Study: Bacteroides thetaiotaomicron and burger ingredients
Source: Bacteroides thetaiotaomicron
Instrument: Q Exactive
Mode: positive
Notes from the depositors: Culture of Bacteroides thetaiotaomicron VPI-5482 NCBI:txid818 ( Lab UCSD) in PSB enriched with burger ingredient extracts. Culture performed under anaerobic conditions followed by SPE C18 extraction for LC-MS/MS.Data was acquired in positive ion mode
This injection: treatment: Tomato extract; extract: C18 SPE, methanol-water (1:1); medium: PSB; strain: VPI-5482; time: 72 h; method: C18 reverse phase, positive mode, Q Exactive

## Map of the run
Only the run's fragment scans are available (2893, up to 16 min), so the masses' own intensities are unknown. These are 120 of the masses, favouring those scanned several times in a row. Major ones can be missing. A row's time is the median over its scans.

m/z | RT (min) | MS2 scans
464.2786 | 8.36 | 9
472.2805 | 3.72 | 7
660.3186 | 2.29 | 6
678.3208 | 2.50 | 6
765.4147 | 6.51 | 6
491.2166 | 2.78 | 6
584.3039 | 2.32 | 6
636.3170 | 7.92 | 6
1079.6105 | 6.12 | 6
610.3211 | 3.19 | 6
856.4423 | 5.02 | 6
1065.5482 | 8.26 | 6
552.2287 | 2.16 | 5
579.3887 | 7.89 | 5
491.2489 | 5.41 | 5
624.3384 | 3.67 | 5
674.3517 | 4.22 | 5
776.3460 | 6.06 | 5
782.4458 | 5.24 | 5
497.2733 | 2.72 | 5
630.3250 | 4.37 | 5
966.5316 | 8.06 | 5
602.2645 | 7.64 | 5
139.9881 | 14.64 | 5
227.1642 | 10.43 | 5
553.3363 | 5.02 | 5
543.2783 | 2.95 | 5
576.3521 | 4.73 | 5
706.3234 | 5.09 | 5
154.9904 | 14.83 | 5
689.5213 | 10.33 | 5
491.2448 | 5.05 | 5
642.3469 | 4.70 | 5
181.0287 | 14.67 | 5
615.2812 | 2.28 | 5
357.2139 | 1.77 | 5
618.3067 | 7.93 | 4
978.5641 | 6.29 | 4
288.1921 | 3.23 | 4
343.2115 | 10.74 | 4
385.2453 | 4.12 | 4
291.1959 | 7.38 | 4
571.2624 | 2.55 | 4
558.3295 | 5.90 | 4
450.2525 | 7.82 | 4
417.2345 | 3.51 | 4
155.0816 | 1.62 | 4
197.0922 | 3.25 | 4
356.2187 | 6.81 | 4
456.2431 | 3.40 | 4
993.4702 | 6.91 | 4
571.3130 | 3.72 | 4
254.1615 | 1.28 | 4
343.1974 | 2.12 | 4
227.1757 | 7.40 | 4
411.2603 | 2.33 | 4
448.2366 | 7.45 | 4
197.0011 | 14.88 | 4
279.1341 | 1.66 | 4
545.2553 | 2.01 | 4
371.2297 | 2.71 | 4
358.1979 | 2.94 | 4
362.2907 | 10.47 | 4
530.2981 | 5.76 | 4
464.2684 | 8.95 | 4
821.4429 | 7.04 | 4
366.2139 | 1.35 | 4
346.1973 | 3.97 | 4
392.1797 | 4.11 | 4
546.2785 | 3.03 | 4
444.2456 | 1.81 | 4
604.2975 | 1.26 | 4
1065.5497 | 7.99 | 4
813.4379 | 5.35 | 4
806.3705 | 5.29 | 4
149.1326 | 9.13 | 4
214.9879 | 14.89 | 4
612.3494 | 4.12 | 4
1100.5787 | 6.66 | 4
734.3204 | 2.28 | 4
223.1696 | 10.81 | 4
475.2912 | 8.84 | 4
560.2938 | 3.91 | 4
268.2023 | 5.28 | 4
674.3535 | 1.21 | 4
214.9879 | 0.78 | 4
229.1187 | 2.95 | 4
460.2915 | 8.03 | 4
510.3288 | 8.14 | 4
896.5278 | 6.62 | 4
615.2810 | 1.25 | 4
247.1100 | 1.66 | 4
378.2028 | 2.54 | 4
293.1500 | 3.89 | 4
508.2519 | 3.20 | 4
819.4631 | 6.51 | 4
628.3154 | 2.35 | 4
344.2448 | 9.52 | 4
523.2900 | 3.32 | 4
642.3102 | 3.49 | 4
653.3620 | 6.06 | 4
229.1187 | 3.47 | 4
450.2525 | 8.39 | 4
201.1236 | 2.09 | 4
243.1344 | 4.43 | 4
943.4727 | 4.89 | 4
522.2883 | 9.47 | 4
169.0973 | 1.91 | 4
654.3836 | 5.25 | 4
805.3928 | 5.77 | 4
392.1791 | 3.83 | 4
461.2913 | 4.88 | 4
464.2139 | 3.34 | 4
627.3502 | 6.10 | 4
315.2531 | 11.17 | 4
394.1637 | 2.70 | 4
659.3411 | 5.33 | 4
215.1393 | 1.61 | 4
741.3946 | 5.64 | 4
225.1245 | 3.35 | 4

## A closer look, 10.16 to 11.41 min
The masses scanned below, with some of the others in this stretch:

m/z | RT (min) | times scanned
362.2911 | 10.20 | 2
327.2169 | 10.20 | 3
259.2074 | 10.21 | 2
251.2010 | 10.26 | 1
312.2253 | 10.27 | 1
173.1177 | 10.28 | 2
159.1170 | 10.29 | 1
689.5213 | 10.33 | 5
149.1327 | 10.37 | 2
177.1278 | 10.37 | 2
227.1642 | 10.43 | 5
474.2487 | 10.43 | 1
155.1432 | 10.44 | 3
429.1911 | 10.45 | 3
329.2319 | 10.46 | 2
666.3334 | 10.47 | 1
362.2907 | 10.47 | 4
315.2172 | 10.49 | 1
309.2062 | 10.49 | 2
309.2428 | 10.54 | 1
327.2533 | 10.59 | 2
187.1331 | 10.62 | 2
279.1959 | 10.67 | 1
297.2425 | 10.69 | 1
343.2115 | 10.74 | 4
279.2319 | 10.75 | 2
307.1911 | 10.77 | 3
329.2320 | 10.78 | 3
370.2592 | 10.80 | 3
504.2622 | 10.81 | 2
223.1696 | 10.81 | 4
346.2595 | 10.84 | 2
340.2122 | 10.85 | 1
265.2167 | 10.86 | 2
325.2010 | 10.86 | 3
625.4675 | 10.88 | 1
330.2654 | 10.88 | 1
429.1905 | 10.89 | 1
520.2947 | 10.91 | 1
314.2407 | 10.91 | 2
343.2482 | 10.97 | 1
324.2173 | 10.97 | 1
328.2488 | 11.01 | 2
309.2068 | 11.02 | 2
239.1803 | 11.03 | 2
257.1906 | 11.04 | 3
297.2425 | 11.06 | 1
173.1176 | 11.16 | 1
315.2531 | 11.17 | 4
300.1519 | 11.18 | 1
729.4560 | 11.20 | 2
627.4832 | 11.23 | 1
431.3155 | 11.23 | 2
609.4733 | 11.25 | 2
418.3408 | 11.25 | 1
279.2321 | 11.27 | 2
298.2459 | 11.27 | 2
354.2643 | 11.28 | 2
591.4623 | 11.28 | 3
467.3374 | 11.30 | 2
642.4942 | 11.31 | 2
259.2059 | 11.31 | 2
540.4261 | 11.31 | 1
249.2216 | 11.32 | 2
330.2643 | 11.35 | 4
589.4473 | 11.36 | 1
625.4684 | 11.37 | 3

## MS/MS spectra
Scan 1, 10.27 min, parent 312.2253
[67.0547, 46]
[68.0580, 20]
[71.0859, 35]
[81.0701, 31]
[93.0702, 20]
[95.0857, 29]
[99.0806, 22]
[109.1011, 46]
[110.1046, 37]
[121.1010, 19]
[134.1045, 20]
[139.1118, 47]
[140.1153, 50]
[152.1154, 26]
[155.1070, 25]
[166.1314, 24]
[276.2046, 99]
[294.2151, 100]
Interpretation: Composition C18H31O4+; not identified further. Class: Fatty Acyls. What was isolated is the M+1 isotope of that ion.

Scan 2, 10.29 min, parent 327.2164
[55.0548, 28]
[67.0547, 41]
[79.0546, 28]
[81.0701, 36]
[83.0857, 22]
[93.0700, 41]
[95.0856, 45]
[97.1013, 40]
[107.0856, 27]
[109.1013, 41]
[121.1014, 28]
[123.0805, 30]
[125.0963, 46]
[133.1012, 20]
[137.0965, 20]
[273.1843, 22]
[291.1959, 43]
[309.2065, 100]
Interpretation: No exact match. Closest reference: FA 18:2;O3 ([M+H-2H2O]+ 293.2111), shifted by +34.0055 (+H2O2). (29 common, 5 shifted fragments) That gives C18H31O5+. Most simply two hydroxyls across a double bond, position undetermined. The scaffold is a hypothesis.
Peaks:
  309.2065 = C18H29O4+ loss of H2O
  291.1959 = C18H27O3+ loss of 2 H2O
  273.1843 = C18H25O2+ loss of 3 H2O
  137.0965 = C9H13O+
  133.1012 = C10H13+
  125.0963 = C8H13O+
  123.0805 = C8H11O+
  121.1014 = C9H13+
  109.1013 = C8H13+
  107.0856 = C8H11+
  97.1013 = C7H13+
  95.0856 = C7H11+
  93.0700 = C7H9+
  83.0857 = C6H11+
  81.0701 = C6H9+
  79.0546 = C6H7+
  67.0547 = C5H7+
  55.0548 = C4H7+

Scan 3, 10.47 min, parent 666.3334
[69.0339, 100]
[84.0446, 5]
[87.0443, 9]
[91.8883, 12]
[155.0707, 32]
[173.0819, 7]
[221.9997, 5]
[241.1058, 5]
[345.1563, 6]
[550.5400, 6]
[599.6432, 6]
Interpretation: Likely formula C30H48O15 ([M+NH4]+, ion C30H52NO15+). Class: Carboxylic acids and derivatives.
Structure candidates for C30H48O15 [M+NH4]+, most likely first:
  CCOC(=O)CC(C)OC(=O)CC(C)OC(=O)CC(C)OC(=O)CC(C)OC(=O)CC(C)OC(=O)CC(C)OC(=O)CC(C)O (in silico), p=17%
  none of these, p=83%
Peaks:
  173.0819 = C8H13O4+
  155.0707 = C8H11O3+
  87.0443 = C4H7O2+
  69.0339 = C4H5O+

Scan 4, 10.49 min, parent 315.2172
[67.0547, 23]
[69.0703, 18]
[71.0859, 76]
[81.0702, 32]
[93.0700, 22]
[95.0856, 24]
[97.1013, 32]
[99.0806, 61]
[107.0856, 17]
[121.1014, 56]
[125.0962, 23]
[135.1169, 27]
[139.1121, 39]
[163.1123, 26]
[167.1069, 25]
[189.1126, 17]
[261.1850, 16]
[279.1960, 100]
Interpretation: Likely formula C17H30O5 ([M+H]+, ion C17H31O5+).
Peaks:
  279.1960 = C17H27O3+ loss of 2 H2O
  261.1850 = C17H25O2+ loss of 3 H2O
  189.1126 = C9H17O4+
  167.1069 = C10H15O2+
  163.1123 = C11H15O+
  139.1121 = C9H15O+
  135.1169 = C10H15+
  125.0962 = C8H13O+
  121.1014 = C9H13+
  107.0856 = C8H11+
  99.0806 = C6H11O+
  97.1013 = C7H13+
  95.0856 = C7H11+
  93.0700 = C7H9+
  81.0702 = C6H9+
  71.0859 = C5H11+
  69.0703 = C5H9+
  67.0547 = C5H7+

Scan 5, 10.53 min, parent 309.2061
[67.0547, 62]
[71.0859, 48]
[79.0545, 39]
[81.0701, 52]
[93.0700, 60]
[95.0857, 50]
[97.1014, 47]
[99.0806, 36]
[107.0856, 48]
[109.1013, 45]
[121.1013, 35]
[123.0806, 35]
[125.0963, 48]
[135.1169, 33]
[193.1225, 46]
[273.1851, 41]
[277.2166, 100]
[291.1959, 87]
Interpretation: Level 3: related to FA 18:3;O, with +O -H2 (+13.9793 Da). 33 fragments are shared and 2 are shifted. Likely C18H28O4, observed as [M+H]+. Most simply CH2 oxidized to a carbonyl, position undetermined. Treat the relationship as a lead only.
Peaks:
  291.1959 = C18H27O3+ loss of H2O
  193.1225 = C12H17O2+
  135.1169 = C10H15+
  125.0963 = C8H13O+
  123.0806 = C8H11O+
  121.1013 = C9H13+
  109.1013 = C8H13+
  107.0856 = C8H11+
  99.0806 = C6H11O+
  97.1014 = C7H13+
  95.0857 = C7H11+
  93.0700 = C7H9+
  81.0701 = C6H9+
  79.0545 = C6H7+
  71.0859 = C5H11+
  67.0547 = C5H7+

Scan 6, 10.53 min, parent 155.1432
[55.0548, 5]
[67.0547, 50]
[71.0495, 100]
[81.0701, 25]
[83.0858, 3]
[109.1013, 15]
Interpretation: Composition C10H19O+; not identified further.
Peaks:
  109.1013 = C8H13+ loss of C2H6O
  81.0701 = C6H9+ loss of C4H10O
  71.0495 = C4H7O+ loss of C6H12
  67.0547 = C5H7+ loss of C5H12O
  55.0548 = C4H7+

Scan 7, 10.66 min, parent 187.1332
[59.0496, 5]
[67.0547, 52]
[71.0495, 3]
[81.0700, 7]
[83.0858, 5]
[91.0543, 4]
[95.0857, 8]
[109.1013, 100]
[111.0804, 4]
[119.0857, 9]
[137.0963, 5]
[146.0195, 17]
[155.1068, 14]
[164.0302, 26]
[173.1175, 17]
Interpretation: Likely formula C10H18O3 ([M+H]+, ion C10H19O3+).
Structure candidates for C10H18O3 [M+H]+, most likely first:
  Methyl 9-oxononanoate, COC(=O)CCCCCCCC=O, p=33%
  none of these, p=67%
Peaks:
  173.1175 = C9H17O3+ loss of CH2
  155.1068 = C9H15O2+ loss of CH4O
  137.0963 = C9H13O+
  119.0857 = C9H11+
  111.0804 = C7H11O+ loss of C3H8O2
  109.1013 = C8H13+ loss of C2H6O3
  95.0857 = C7H11+ loss of C3H8O3
  91.0543 = C7H7+
  83.0858 = C6H11+
  81.0700 = C6H9+
  67.0547 = C5H7+
  59.0496 = C3H7O+

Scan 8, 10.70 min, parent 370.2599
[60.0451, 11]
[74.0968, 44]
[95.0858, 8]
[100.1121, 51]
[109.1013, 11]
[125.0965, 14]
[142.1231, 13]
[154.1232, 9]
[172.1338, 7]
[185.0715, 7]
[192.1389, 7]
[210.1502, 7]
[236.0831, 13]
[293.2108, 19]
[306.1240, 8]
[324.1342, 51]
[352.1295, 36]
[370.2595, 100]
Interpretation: Composition C20H36NO5+; not identified further. This scan alone may not settle the call.
Peaks:
  370.2595 = precursor
  293.2108 = C18H29O3+ loss of C2H7NO2
  192.1389 = C12H18NO+
  172.1338 = C9H18NO2+
  154.1232 = C9H16NO+
  142.1231 = C8H16NO+
  125.0965 = C8H13O+
  109.1013 = C8H13+
  100.1121 = C6H14N+
  95.0858 = C7H11+
  74.0968 = C4H12N+
  60.0451 = C2H6NO+

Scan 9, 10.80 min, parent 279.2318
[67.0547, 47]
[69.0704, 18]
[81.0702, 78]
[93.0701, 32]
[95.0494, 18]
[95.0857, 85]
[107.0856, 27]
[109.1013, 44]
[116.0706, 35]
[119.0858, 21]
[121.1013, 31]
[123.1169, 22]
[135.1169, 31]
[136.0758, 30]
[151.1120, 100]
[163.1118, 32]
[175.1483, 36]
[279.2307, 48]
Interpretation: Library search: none. No confident formula. Fragments with one fitting formula: 163.1118 C11H15O+, 151.1120 C10H15O+, 135.1169 C10H15+, 123.1169 C9H15+, 121.1013 C9H13+, 119.0858 C9H11+, 109.1013 C8H13+, 107.0856 C8H11+, 95.0857 C7H11+, 95.0494 C6H7O+, 93.0701 C7H9+, 81.0702 C6H9+, 69.0704 C5H9+, 67.0547 C5H7+.

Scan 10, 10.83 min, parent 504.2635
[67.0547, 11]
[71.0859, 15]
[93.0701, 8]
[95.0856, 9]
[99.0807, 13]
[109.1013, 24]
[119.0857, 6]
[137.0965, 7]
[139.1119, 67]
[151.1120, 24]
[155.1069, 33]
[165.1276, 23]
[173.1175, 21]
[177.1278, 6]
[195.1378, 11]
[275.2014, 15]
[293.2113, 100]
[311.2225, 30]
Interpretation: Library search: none. Formula candidates: C24H42NO8S+, score 0.80. Assuming C24H42NO8S+: fragments: 311.2225 C18H31O4+, 293.2113 C18H29O3+, 275.2014 C18H27O2+, 195.1378 C12H19O2+, 177.1278 C12H17O+, 173.1175 C9H17O3+, 165.1276 C11H17O+, 155.1069 C9H15O2+, 151.1120 C10H15O+, 139.1119 C9H15O+, 137.0965 C9H13O+, 119.0857 C9H11+, 109.1013 C8H13+, 99.0807 C6H11O+, 95.0856 C7H11+, 93.0701 C7H9+, 71.0859 C5H11+, 67.0547 C5H7+.

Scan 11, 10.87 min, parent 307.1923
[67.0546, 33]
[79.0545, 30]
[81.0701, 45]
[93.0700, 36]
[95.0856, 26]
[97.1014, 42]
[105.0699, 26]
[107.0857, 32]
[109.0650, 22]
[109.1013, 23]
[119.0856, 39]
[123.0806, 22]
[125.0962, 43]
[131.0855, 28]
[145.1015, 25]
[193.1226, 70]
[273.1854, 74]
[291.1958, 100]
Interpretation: Composition C18H27O4+; not identified further.
Peaks:
  193.1226 = C12H17O2+
  145.1015 = C11H13+
  131.0855 = C10H11+
  125.0962 = C8H13O+
  123.0806 = C8H11O+
  119.0856 = C9H11+
  109.1013 = C8H13+
  109.0650 = C7H9O+
  107.0857 = C8H11+
  105.0699 = C8H9+
  97.1014 = C7H13+
  95.0856 = C7H11+
  93.0700 = C7H9+
  81.0701 = C6H9+
  79.0545 = C6H7+
  67.0546 = C5H7+

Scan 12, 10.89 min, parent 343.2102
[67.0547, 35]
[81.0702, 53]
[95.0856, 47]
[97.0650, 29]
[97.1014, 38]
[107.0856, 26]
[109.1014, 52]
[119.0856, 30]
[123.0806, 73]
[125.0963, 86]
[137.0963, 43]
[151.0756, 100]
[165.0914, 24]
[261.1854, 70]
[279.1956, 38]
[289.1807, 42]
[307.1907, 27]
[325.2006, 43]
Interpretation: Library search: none. No confident formula. Losses from the precursor: H2O to 325.2006. Fragments with one fitting formula: 165.0914 C10H13O2+, 151.0756 C9H11O2+, 137.0963 C9H13O+, 125.0963 C8H13O+, 123.0806 C8H11O+, 119.0856 C9H11+, 109.1014 C8H13+, 107.0856 C8H11+, 97.1014 C7H13+, 97.0650 C6H9O+, 95.0856 C7H11+, 81.0702 C6H9+, 67.0547 C5H7+.

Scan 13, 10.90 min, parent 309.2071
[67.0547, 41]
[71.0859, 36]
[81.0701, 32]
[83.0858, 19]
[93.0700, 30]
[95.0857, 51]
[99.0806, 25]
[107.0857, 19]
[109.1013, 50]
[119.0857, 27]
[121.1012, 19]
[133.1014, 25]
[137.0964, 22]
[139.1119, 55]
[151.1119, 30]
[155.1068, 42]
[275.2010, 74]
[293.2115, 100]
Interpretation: Composition C18H29O4+; not identified further.
Peaks:
  155.1068 = C9H15O2+
  151.1119 = C10H15O+
  139.1119 = C9H15O+
  137.0964 = C9H13O+
  133.1014 = C10H13+
  121.1012 = C9H13+
  119.0857 = C9H11+
  109.1013 = C8H13+
  107.0857 = C8H11+
  99.0806 = C6H11O+
  95.0857 = C7H11+
  93.0700 = C7H9+
  83.0858 = C6H11+
  81.0701 = C6H9+
  71.0859 = C5H11+
  67.0547 = C5H7+

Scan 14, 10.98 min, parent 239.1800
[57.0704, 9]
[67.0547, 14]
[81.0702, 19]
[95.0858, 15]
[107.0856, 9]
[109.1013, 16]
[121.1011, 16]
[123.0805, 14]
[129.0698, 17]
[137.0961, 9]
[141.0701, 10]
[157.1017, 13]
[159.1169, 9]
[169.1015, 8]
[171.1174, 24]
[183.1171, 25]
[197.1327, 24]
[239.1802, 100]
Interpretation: Tentative composition C18H23+. This scan alone may not settle the call.
Peaks:
  239.1802 = precursor
  197.1327 = C15H17+ loss of C3H6
  183.1171 = C14H15+ loss of C4H8
  171.1174 = C13H15+ loss of C5H8
  169.1015 = C13H13+ loss of C5H10
  159.1169 = C12H15+ loss of C6H8
  157.1017 = C12H13+ loss of C6H10
  141.0701 = C11H9+ loss of C7H14
  129.0698 = C10H9+
  121.1011 = C9H13+
  109.1013 = C8H13+
  107.0856 = C8H11+
  95.0858 = C7H11+
  81.0702 = C6H9+
  67.0547 = C5H7+
  57.0704 = C4H9+

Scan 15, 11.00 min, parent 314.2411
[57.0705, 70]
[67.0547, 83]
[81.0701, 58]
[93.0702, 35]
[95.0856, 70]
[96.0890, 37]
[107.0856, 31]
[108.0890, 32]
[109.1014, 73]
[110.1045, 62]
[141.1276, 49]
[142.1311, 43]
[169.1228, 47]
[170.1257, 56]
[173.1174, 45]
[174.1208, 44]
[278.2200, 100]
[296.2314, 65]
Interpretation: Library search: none. No confident formula. Losses from the precursor: H2O to 296.2314, 2 H2O to 278.2200. Fragments with one fitting formula: 109.1014 C8H13+, 107.0856 C8H11+, 95.0856 C7H11+, 93.0702 C7H9+, 81.0701 C6H9+, 67.0547 C5H7+, 57.0705 C4H9+.

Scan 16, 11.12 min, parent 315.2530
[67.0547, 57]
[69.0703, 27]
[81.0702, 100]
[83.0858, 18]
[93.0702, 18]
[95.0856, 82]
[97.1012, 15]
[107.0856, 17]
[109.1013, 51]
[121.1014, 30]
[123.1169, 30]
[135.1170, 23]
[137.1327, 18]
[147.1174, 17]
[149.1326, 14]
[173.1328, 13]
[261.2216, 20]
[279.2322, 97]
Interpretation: Likely formula C18H34O4 ([M+H]+, ion C18H35O4+). Class: Fatty Acyls.
Peaks:
  279.2322 = C18H31O2+ loss of 2 H2O
  261.2216 = C18H29O+ loss of 3 H2O
  173.1328 = C13H17+
  149.1326 = C11H17+
  147.1174 = C11H15+
  137.1327 = C10H17+
  135.1170 = C10H15+
  123.1169 = C9H15+
  121.1014 = C9H13+
  109.1013 = C8H13+
  107.0856 = C8H11+
  97.1012 = C7H13+
  95.0856 = C7H11+
  93.0702 = C7H9+
  83.0858 = C6H11+
  81.0702 = C6H9+
  69.0703 = C5H9+
  67.0547 = C5H7+

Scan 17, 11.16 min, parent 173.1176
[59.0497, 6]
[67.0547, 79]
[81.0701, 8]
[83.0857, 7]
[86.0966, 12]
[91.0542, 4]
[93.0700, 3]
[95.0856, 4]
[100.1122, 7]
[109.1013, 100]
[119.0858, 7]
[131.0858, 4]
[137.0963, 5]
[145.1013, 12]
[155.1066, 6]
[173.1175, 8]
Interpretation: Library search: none. No confident formula. Losses from the precursor: CH2O2 + H2O to 109.1013. Fragments with one fitting formula: 155.1066 C9H15O2+, 109.1013 C8H13+, 100.1122 C6H14N+, 83.0857 C6H11+, 81.0701 C6H9+, 67.0547 C5H7+, 59.0497 C3H7O+.

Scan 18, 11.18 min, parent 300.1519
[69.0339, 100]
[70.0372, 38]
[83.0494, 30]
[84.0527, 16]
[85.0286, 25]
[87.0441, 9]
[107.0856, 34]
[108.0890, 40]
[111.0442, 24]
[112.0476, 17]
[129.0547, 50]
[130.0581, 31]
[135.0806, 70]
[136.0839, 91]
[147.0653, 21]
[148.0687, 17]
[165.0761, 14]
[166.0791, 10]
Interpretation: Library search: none. No confident formula. Fragments with one fitting formula: 165.0761 C6H13O5+, 147.0653 C6H11O4+, 129.0547 C6H9O3+, 107.0856 C8H11+, 87.0441 C4H7O2+, 85.0286 C4H5O2+, 83.0494 C5H7O+, 69.0339 C4H5O+.

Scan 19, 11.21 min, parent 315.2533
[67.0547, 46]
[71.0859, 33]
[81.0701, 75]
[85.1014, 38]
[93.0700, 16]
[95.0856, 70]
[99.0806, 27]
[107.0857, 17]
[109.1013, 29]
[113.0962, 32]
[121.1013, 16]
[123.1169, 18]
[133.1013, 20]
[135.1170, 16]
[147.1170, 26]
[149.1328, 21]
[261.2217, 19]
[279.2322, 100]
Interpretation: Likely formula C18H34O4 ([M+H]+, ion C18H35O4+). Class: Fatty Acyls.
Peaks:
  279.2322 = C18H31O2+ loss of 2 H2O
  261.2217 = C18H29O+ loss of 3 H2O
  149.1328 = C11H17+
  147.1170 = C11H15+
  135.1170 = C10H15+
  133.1013 = C10H13+
  123.1169 = C9H15+
  121.1013 = C9H13+
  113.0962 = C7H13O+
  109.1013 = C8H13+
  107.0857 = C8H11+
  99.0806 = C6H11O+
  95.0856 = C7H11+
  93.0700 = C7H9+
  85.1014 = C6H13+
  81.0701 = C6H9+
  71.0859 = C5H11+
  67.0547 = C5H7+

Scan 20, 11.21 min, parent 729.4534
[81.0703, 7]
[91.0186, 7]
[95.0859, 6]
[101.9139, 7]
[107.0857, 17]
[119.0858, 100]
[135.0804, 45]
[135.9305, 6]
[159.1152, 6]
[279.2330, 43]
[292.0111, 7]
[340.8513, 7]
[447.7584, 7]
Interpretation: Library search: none. Formula candidates: C37H65N2O12+, score 0.34. Fragments with one fitting formula: 135.0804 C9H11O+, 119.0858 C9H11+, 107.0857 C8H11+, 95.0859 C7H11+, 81.0703 C6H9+.

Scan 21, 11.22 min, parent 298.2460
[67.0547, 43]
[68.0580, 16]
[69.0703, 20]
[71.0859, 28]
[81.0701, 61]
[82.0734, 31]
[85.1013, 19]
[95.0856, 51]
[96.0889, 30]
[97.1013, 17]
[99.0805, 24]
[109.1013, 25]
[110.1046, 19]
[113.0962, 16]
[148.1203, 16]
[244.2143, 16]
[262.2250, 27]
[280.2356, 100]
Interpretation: Composition C18H33O3+; not identified further. What was isolated is the M+1 isotope of that ion.

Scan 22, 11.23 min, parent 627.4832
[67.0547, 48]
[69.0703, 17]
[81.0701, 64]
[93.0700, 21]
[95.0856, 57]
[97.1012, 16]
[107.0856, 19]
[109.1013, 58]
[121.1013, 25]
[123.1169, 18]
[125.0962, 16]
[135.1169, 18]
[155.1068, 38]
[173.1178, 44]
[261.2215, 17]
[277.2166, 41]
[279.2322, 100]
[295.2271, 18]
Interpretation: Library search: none. Formula candidates: C36H67O8+, score 0.84. Top candidate: [M+H]+ of C36H66O8. Assuming C36H67O8+: assigned ions: 295.2271 C18H31O3+, 279.2322 C18H31O2+, 277.2166 C18H29O2+, 261.2215 C18H29O+, 173.1178 C9H17O3+, 155.1068 C9H15O2+, 135.1169 C10H15+, 125.0962 C8H13O+, 123.1169 C9H15+, 121.1013 C9H13+, 109.1013 C8H13+, 107.0856 C8H11+, 97.1012 C7H13+, 95.0856 C7H11+, 93.0700 C7H9+, 81.0701 C6H9+, 69.0703 C5H9+, 67.0547 C5H7+.

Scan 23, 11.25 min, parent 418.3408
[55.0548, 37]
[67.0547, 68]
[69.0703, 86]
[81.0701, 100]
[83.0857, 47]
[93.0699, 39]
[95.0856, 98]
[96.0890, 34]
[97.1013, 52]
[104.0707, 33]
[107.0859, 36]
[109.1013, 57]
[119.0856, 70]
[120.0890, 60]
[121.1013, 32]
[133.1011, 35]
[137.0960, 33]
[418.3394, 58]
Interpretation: Composition C27H45O3+; not identified further. What was isolated is the M+1 isotope of that ion.

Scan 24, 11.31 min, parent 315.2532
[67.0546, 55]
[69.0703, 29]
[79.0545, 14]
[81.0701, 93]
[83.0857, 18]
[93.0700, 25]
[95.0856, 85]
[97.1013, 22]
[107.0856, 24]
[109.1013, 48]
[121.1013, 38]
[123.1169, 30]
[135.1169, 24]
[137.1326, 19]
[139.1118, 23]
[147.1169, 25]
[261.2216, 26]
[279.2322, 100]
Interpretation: Likely formula C18H34O4 ([M+H]+, ion C18H35O4+). Class: Fatty Acyls.
Peaks:
  279.2322 = C18H31O2+ loss of 2 H2O
  261.2216 = C18H29O+ loss of 3 H2O
  147.1169 = C11H15+
  139.1118 = C9H15O+
  137.1326 = C10H17+
  135.1169 = C10H15+
  123.1169 = C9H15+
  121.1013 = C9H13+
  109.1013 = C8H13+
  107.0856 = C8H11+
  97.1013 = C7H13+
  95.0856 = C7H11+
  93.0700 = C7H9+
  83.0857 = C6H11+
  81.0701 = C6H9+
  79.0545 = C6H7+
  69.0703 = C5H9+
  67.0546 = C5H7+

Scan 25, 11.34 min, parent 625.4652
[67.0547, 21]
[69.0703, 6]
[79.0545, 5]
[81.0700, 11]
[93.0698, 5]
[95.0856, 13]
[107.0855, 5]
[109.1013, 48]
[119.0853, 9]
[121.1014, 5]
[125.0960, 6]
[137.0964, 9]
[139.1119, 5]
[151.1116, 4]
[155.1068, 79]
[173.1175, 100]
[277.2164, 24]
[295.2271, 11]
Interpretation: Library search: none. Formula candidates: C34H66NaO8+, score 0.31. Fragments with one fitting formula: 173.1175 C9H17O3+, 155.1068 C9H15O2+, 139.1119 C9H15O+, 137.0964 C9H13O+, 125.0960 C8H13O+, 121.1014 C9H13+, 119.0853 C9H11+, 109.1013 C8H13+, 107.0855 C8H11+, 95.0856 C7H11+, 93.0698 C7H9+, 81.0700 C6H9+, 69.0703 C5H9+, 67.0547 C5H7+.

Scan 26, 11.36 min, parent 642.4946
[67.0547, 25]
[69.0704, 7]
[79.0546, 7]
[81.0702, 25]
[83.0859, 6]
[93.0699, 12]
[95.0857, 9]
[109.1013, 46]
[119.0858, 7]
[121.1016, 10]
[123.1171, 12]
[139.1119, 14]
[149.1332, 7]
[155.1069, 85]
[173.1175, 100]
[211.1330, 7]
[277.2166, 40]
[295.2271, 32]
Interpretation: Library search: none. Formula candidates: C36H68NO8+, score 0.87. Assuming C36H68NO8+: fragment formulas: 295.2271 C18H31O3+, 277.2166 C18H29O2+, 211.1330 C12H19O3+, 173.1175 C9H17O3+, 155.1069 C9H15O2+, 149.1332 C11H17+, 139.1119 C9H15O+, 123.1171 C9H15+, 121.1016 C9H13+, 119.0858 C9H11+, 109.1013 C8H13+, 95.0857 C7H11+, 93.0699 C7H9+, 83.0859 C6H11+, 81.0702 C6H9+, 79.0546 C6H7+, 69.0704 C5H9+, 67.0547 C5H7+.

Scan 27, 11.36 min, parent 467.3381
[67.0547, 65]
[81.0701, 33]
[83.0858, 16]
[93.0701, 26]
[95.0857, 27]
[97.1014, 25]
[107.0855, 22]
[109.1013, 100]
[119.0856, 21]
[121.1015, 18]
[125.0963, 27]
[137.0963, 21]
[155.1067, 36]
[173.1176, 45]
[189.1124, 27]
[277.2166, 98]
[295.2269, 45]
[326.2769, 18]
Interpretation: Tentative composition C27H47O6+.
Peaks:
  295.2269 = C18H31O3+
  277.2166 = C18H29O2+
  189.1124 = C9H17O4+
  173.1176 = C9H17O3+
  155.1067 = C9H15O2+
  137.0963 = C9H13O+
  125.0963 = C8H13O+
  121.1015 = C9H13+
  119.0856 = C9H11+
  109.1013 = C8H13+
  107.0855 = C8H11+
  97.1014 = C7H13+
  95.0857 = C7H11+
  93.0701 = C7H9+
  83.0858 = C6H11+
  81.0701 = C6H9+
  67.0547 = C5H7+

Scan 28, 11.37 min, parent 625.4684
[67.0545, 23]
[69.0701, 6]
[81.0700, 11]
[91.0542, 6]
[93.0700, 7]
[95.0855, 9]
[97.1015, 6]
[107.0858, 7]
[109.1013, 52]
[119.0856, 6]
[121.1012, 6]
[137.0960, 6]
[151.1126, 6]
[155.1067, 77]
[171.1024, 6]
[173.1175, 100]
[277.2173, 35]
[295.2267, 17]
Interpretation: Tentatively the lipid FA 18:2;O2 (C18H32O4, [2M+H]+). Another ion of the same compound would help confirm this.
Peaks:
  295.2267 = C18H31O3+
  277.2173 = C18H29O2+
  173.1175 = C9H17O3+
  171.1024 = C9H15O3+
  155.1067 = C9H15O2+
  151.1126 = C10H15O+
  137.0960 = C9H13O+
  121.1012 = C9H13+
  119.0856 = C9H11+
  109.1013 = C8H13+
  107.0858 = C8H11+
  97.1015 = C7H13+
  95.0855 = C7H11+
  93.0700 = C7H9+
  91.0542 = C7H7+
  81.0700 = C6H9+
  69.0701 = C5H9+
  67.0545 = C5H7+

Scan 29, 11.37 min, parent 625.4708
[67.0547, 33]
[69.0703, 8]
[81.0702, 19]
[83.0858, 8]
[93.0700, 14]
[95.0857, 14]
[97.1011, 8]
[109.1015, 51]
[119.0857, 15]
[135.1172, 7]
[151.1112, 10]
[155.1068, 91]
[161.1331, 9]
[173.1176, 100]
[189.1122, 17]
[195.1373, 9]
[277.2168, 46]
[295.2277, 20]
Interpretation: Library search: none. No confident formula. Fragments with one fitting formula: 173.1176 C9H17O3+, 161.1331 C12H17+, 155.1068 C9H15O2+, 135.1172 C10H15+, 119.0857 C9H11+, 109.1015 C8H13+, 97.1011 C7H13+, 95.0857 C7H11+, 93.0700 C7H9+, 83.0858 C6H11+, 81.0702 C6H9+, 69.0703 C5H9+, 67.0547 C5H7+.

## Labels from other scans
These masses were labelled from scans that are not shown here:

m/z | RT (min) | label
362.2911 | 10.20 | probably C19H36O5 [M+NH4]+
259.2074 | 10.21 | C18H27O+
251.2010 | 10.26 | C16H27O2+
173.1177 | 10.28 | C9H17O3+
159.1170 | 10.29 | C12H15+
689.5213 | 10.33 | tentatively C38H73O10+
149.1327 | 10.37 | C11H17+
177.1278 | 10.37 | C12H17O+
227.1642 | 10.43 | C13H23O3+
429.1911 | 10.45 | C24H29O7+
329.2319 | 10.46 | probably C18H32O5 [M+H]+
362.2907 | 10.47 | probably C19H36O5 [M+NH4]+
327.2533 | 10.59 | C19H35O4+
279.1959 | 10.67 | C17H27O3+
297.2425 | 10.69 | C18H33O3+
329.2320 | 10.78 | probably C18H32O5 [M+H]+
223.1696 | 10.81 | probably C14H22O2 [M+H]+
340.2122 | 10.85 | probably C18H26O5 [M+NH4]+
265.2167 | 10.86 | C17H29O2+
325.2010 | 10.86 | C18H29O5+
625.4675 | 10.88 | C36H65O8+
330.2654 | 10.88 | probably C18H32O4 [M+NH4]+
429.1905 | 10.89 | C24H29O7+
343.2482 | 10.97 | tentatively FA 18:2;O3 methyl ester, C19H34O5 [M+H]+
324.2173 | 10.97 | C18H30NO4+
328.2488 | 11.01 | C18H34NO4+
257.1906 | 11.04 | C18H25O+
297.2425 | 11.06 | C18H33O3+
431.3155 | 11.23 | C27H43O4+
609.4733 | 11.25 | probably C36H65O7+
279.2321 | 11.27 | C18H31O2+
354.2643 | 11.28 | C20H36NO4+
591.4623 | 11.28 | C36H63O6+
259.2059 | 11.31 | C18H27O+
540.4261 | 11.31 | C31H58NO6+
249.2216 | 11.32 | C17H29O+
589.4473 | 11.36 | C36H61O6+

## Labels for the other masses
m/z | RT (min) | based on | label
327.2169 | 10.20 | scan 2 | C18H31O5+
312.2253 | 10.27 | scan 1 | perhaps an isotope peak of C18H31O4+
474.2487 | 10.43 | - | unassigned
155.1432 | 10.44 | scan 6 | C10H19O+
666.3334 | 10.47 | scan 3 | probably C30H48O15 [M+NH4]+
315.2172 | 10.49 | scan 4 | probably C17H30O5 [M+H]+
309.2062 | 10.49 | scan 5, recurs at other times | probably C18H28O4 [M+H]+ (perhaps background, or a peak's tail)
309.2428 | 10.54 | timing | probably [M+H-2H2O]+ of the molecule that gives 362.2907 (C19H36O5)
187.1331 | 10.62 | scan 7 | probably C10H18O3 [M+H]+
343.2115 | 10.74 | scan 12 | unassigned
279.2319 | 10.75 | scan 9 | unassigned
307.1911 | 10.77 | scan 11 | C18H27O4+
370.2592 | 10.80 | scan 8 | probably C20H36NO5+
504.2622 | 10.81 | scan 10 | unassigned
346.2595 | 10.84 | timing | probably [M+NH4]+ of the molecule that gives 329.2320 (C18H32O5)
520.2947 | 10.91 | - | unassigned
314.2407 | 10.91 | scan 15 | unassigned
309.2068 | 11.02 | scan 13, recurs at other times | C18H29O4+ (perhaps background, or a peak's tail)
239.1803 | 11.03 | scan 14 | tentatively C18H23+
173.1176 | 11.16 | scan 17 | unassigned
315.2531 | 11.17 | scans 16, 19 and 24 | probably C18H34O4 [M+H]+
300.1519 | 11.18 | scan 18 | unassigned
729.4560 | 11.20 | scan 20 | unassigned
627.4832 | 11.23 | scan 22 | unassigned
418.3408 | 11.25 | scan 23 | perhaps an isotope peak of C27H45O3+
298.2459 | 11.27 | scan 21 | perhaps an isotope peak of C18H33O3+
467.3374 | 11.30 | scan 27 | tentatively C27H47O6+
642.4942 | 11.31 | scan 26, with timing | probably [2M+NH4]+ of the molecule that gives 625.4684 (tentatively FA 18:2;O2)
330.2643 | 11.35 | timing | probably [M+NH4]+ of the molecule that gives 625.4684 (tentatively FA 18:2;O2)
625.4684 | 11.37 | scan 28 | tentatively FA 18:2;O2, C18H32O4 [2M+H]+

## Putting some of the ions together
- At 10.47 min, 2 masses probably come from one molecule, C19H36O5: 362.2907 [M+NH4]+ and 309.2428 [M+H-2H2O]+.
- At 10.78 min, 2 masses probably come from one molecule, C18H32O5: 329.2320 [M+H]+ and 346.2595 [M+NH4]+.
- At 11.37 min, 3 masses probably come from one molecule, tentatively FA 18:2;O2 (C18H32O4): 625.4684 [2M+H]+, 330.2643 [M+NH4]+ and 642.4942 [2M+NH4]+.